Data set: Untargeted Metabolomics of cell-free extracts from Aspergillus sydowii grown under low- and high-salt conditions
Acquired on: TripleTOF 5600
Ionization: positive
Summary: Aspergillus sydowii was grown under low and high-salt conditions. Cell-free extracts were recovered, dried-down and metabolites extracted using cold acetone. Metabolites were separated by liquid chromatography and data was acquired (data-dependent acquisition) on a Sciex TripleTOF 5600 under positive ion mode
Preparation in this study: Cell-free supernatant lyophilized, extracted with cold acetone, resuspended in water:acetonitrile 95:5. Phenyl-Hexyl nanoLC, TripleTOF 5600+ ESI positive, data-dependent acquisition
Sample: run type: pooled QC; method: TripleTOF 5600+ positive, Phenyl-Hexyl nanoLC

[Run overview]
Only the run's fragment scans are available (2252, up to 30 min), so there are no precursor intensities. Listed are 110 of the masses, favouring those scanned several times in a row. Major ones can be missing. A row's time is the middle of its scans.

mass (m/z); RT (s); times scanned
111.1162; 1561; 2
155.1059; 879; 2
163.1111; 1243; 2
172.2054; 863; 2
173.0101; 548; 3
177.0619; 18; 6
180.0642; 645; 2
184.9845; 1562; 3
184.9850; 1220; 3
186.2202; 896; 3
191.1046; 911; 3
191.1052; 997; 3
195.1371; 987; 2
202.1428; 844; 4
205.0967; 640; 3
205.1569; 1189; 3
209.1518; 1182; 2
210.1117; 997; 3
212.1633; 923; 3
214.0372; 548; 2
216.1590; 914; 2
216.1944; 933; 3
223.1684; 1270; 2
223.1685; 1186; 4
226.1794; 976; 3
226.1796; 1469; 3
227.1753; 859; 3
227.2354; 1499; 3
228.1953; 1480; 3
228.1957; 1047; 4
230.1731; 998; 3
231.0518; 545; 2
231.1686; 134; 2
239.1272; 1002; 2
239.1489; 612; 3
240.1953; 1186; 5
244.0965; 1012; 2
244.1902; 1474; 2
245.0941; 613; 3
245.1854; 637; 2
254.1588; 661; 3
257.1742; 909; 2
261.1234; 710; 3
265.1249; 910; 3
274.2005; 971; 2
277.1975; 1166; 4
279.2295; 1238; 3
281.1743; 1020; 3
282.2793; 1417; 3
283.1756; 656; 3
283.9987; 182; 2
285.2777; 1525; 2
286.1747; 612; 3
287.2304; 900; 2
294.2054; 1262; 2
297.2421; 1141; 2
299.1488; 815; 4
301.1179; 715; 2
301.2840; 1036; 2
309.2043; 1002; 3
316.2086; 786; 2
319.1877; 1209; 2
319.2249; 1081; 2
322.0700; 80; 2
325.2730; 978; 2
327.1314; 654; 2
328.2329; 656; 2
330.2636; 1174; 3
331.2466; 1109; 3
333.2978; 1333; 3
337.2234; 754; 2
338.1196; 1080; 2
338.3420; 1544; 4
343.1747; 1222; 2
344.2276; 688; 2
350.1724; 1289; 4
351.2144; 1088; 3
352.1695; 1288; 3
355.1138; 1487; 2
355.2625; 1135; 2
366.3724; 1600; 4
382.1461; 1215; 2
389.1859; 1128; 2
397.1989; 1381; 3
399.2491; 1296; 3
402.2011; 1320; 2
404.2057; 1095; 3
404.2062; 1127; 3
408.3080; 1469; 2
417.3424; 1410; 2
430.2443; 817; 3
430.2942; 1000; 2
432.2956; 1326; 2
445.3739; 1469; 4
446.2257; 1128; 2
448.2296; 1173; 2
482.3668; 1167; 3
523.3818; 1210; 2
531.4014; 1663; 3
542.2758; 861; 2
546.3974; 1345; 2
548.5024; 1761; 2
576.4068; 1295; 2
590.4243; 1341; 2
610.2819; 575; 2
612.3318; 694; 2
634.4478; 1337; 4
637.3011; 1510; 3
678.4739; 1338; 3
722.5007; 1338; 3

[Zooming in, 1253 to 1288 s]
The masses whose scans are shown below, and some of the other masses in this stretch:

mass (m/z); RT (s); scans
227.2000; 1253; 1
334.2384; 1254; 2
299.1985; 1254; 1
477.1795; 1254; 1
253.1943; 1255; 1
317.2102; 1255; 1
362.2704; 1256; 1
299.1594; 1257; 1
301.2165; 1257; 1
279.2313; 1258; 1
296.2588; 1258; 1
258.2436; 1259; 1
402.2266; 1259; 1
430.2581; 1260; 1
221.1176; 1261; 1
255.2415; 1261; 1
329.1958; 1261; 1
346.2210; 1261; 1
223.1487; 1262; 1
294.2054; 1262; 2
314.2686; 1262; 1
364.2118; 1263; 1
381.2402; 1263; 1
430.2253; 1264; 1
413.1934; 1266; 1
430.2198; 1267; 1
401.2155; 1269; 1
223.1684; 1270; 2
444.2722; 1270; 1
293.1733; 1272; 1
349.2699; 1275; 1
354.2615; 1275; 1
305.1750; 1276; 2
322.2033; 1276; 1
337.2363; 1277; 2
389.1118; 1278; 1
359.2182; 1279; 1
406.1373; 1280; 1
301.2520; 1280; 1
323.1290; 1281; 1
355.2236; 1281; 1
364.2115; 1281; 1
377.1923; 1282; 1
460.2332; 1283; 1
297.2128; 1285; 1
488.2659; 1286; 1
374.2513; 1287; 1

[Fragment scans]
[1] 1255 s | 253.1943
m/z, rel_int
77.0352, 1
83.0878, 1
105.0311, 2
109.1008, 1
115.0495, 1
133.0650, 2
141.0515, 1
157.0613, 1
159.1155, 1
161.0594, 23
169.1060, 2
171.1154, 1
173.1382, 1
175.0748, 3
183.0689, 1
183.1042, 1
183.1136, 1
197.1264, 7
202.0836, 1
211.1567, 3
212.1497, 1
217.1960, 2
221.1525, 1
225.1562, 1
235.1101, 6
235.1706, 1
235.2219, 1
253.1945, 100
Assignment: Best ion formula, uncertain: C19H25+. Possibly formed in the source.

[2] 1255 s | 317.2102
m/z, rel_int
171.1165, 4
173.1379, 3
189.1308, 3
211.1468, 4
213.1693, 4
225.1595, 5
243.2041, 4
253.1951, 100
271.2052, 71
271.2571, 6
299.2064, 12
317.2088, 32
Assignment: C20H29O3+; most likely C20H28O3 as [M+H]+. No structure assigned.
Peak formulas, by exact mass: 253.1951 C19H25+ loss of CH2O2 + H2O | 271.2052 C19H27O+ loss of CH2O2 | 317.2088 precursor

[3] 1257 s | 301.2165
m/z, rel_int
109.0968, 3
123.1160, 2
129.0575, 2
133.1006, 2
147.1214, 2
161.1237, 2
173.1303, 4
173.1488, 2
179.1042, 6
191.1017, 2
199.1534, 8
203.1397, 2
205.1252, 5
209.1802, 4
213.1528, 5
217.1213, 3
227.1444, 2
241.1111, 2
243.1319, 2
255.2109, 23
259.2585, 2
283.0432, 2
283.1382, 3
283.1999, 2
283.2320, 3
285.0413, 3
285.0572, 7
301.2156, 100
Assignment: Best ion formula, uncertain: C20H29O2+.

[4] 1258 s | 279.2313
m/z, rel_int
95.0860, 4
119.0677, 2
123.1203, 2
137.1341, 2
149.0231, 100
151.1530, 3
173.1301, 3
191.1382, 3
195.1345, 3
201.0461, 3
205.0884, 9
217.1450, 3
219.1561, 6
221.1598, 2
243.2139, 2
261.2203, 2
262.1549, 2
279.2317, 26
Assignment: Best ion formula, uncertain: C18H31O2+. This scan alone may not settle the call. Much of the strong signal is not assigned to this ion.

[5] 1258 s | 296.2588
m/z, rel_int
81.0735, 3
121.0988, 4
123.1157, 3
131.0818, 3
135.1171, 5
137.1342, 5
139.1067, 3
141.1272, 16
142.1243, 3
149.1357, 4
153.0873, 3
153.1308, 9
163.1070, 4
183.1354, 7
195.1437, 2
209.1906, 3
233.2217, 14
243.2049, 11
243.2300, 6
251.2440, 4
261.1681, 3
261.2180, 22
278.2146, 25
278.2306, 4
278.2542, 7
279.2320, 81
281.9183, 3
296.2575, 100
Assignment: The ion is C18H34NO2+.
Peak formulas, by exact mass: 135.1171 C10H15+ | 141.1272 C9H17O+ | 209.1906 C14H25O+ loss of C4H9NO | 243.2300 C15H31O2+ loss of C3H3N | 279.2320 C18H31O2+ loss of NH3 | 296.2575 precursor

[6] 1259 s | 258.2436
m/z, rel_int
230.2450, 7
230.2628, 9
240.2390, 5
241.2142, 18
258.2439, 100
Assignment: Best ion formula, uncertain: C15H32NO2+.

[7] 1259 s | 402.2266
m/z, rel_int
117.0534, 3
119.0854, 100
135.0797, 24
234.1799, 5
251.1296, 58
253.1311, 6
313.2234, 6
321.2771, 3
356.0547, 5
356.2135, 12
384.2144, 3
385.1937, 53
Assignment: C23H32NO5+; most likely C23H28O5 as [M+NH4]+. No structure assigned.
Peak formulas, by exact mass: 119.0854 C9H11+ | 135.0797 C9H11O+ | 251.1296 C14H19O4+

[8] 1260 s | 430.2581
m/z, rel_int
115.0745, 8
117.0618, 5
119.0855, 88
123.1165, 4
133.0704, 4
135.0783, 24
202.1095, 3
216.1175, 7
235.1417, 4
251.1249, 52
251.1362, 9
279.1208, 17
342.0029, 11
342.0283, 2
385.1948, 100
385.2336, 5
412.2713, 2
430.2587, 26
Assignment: Best ion formula, uncertain: C18H41NO8P+. Another ion of the same compound would help confirm this.

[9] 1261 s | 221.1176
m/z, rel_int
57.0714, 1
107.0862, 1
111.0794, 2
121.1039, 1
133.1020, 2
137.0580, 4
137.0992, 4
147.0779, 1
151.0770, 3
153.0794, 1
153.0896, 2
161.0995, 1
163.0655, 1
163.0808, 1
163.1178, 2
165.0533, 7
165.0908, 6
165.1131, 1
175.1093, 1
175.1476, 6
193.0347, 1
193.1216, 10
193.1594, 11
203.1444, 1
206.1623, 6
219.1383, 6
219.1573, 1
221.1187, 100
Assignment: The ion is C13H17O3+. This scan alone may not settle the call.

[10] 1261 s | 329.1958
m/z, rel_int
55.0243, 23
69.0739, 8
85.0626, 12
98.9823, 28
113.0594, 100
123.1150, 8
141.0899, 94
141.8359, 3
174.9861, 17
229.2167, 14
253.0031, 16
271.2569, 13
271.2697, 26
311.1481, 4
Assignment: The ion is C17H29O6+. Another ion of the same compound would help confirm this.
Peak formulas, by exact mass: 113.0594 C6H9O2+ | 141.0899 C8H13O2+ | 229.2167 C14H29O2+ loss of C3O4

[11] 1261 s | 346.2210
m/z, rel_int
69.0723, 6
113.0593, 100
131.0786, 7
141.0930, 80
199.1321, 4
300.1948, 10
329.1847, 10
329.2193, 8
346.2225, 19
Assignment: C17H32NO6+; most likely C17H28O6 as [M+NH4]+. No structure assigned.
Peak formulas, by exact mass: 113.0593 C6H9O2+ | 199.1321 C11H19O3+ | 346.2225 precursor

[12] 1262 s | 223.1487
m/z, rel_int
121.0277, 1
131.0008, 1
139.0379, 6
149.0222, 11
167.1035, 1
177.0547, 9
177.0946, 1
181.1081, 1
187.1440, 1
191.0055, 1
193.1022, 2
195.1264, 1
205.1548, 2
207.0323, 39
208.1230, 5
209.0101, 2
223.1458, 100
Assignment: Reads as siloxane background ion.

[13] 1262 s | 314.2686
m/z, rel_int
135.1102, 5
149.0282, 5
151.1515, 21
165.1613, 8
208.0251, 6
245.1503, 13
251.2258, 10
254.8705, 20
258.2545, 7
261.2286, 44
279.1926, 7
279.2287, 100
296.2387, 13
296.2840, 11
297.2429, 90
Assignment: Best ion formula, uncertain: C18H36NO3+.

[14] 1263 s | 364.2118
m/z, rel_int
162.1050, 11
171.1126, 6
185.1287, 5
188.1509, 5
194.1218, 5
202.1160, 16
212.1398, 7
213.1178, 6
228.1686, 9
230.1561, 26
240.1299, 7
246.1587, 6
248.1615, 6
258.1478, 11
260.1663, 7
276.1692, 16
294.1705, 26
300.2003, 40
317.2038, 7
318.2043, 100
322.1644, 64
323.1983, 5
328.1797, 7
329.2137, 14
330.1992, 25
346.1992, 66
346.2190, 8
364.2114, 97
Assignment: C20H30NO5+; most likely C20H29NO5 as [M+H]+. No structure assigned.
Peak formulas, by exact mass: 258.1478 C16H20NO2+ | 260.1663 C16H22NO2+ | 294.1705 C16H24NO4+ loss of C4H6O | 318.2043 C19H28NO3+ loss of CH2O2 | 322.1644 C17H24NO5+ loss of C3H6 | 346.1992 C20H28NO4+ loss of H2O | 364.2114 precursor

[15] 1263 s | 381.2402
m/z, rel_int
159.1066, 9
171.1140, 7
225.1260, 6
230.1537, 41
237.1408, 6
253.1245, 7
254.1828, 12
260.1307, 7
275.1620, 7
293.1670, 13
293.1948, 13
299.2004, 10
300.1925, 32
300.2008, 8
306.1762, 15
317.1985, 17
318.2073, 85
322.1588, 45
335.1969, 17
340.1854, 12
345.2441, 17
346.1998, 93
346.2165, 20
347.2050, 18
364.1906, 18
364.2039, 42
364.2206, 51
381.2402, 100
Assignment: Appears at about the same time as scan 14, and the two masses fit one molecule, C20H29NO5, as [M+H]+ there and [M+NH4]+ here. That would make the ion C20H33N2O5+.
Peak formulas, by exact mass: 171.1140 C8H15N2O2+ | 230.1537 C15H20NO+ | 253.1245 C17H17O2+ | 293.1670 C19H21N2O+ | 318.2073 C19H28NO3+ loss of CH5NO2 | 335.1969 C18H27N2O4+ loss of C2H6O | 346.1998 C20H28NO4+ loss of H2O + NH3 | 381.2402 precursor

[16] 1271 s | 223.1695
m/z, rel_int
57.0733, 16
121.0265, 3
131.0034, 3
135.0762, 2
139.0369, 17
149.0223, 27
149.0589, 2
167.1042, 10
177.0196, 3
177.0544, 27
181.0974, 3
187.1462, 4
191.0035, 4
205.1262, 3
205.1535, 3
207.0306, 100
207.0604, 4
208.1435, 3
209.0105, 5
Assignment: Reads as siloxane background ion. This scan alone may not settle the call.

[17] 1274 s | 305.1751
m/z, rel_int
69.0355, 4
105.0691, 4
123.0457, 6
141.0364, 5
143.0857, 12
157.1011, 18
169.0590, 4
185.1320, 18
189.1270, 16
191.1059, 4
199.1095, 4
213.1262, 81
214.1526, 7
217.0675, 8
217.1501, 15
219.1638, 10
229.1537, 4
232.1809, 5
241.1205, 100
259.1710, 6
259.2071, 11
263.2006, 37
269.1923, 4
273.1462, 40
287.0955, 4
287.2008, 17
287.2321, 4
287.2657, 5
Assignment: Best ion formula, uncertain: C18H25O4+. This scan alone may not settle the call.
Peak formulas, by exact mass: 105.0691 C8H9+ | 143.0857 C11H11+ | 157.1011 C12H13+ | 185.1320 C14H17+ | 189.1270 C13H17O+ | 213.1262 C15H17O+ loss of C3H8O3 | 241.1205 C16H17O2+ | 259.1710 C17H23O2+ loss of CH2O2 | 273.1462 C17H21O3+ loss of CH4O

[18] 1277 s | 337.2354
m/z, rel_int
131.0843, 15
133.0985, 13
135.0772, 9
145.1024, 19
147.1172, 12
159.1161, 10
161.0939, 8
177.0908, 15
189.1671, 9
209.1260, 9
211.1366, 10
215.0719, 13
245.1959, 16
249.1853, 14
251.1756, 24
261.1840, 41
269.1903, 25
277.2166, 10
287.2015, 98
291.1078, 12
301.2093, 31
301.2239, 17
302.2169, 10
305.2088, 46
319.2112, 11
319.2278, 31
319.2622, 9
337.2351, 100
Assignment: The ion is C20H33O4+.
Peak formulas, by exact mass: 131.0843 C10H11+ | 145.1024 C11H13+ | 147.1172 C11H15+ | 159.1161 C12H15+ | 177.0908 C11H13O2+ | 249.1853 C16H25O2+ loss of C4H8O2 | 261.1840 C17H25O2+ loss of C3H8O2 | 269.1903 C19H25O+ | 277.2166 C18H29O2+ loss of C2H4O2 | 287.2015 C19H27O2+ | 305.2088 C19H29O3+ loss of CH4O | 319.2278 C20H31O3+ loss of H2O | 337.2351 precursor

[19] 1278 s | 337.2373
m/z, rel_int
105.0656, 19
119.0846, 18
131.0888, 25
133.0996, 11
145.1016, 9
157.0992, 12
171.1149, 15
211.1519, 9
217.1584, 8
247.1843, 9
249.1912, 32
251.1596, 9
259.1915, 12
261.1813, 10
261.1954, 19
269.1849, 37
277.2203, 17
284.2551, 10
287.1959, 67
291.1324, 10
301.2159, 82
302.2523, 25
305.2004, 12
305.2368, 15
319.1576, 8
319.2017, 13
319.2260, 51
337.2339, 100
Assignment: Neutral losses: H2O to 319.2260, 2 H2O to 301.2159, C6H6 to 259.1915. Fragments with one fitting formula: 145.1016 C11H13+. Formula: undetermined. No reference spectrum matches.

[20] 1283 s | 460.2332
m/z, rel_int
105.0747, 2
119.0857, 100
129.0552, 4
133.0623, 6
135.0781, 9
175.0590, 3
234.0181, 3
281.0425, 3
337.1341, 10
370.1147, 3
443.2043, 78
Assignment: Ion C24H31N5NaO3+; neutral C24H31N5O3, RDBE 12; structure open.
Peak formulas, by exact mass: 119.0857 C9H11+ | 133.0623 C7H10NaO+ | 135.0781 C7H12NaO+ | 443.2043 C24H28N4NaO3+ loss of NH3

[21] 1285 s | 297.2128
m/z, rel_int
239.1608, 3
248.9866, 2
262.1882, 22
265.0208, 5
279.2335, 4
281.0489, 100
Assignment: Reads as siloxane background ion.

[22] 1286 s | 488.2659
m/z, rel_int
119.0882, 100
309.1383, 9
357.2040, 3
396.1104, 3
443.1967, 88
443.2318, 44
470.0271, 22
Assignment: Candidate ion formulas, none certain: C24H42NO7S+, score 0.11. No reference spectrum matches.

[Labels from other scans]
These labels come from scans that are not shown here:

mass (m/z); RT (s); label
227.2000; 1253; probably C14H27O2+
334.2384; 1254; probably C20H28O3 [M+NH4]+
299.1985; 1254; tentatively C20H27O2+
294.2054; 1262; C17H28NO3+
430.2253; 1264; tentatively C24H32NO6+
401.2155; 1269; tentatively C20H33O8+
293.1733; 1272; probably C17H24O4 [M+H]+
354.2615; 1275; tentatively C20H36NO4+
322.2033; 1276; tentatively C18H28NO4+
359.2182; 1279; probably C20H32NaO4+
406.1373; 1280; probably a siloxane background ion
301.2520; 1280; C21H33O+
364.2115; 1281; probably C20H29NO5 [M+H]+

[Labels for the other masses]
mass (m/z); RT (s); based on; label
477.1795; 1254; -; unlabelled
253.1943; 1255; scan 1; tentatively C19H25+
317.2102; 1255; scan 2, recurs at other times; probably C20H28O3 [M+H]+ (perhaps background, or a peak's tail)
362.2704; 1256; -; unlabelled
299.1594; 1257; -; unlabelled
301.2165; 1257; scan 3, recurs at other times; tentatively C20H29O2+ (perhaps background, or a peak's tail)
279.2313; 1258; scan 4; tentatively C18H31O2+ (the spectrum may be mixed)
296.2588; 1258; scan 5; C18H34NO2+
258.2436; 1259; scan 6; tentatively C15H32NO2+
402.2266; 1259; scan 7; probably C23H28O5 [M+NH4]+
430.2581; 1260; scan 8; tentatively C18H41NO8P+
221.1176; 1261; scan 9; probably C13H17O3+
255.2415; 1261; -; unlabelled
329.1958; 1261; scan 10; probably C17H29O6+
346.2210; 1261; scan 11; probably C17H28O6 [M+NH4]+
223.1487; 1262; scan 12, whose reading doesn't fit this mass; unlabelled
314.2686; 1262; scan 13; tentatively C18H36NO3+
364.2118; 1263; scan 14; probably C20H29NO5 [M+H]+
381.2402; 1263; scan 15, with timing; probably [M+NH4]+ of the molecule that gives 364.2118 (C20H29NO5)
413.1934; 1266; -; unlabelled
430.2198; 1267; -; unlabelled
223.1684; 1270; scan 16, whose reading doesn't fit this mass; unlabelled
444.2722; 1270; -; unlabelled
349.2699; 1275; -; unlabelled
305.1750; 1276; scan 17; tentatively C18H25O4+
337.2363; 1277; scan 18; C20H33O4+
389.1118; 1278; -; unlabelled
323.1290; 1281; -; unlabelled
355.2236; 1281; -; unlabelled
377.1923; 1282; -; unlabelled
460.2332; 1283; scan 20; C24H31N5NaO3+
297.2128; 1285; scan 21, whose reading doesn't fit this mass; unlabelled
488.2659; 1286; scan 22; unlabelled
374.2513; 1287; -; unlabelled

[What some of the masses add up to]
- At 1263 s, 2 masses probably come from one molecule, C20H29NO5: 364.2118 [M+H]+ and 381.2402 [M+NH4]+.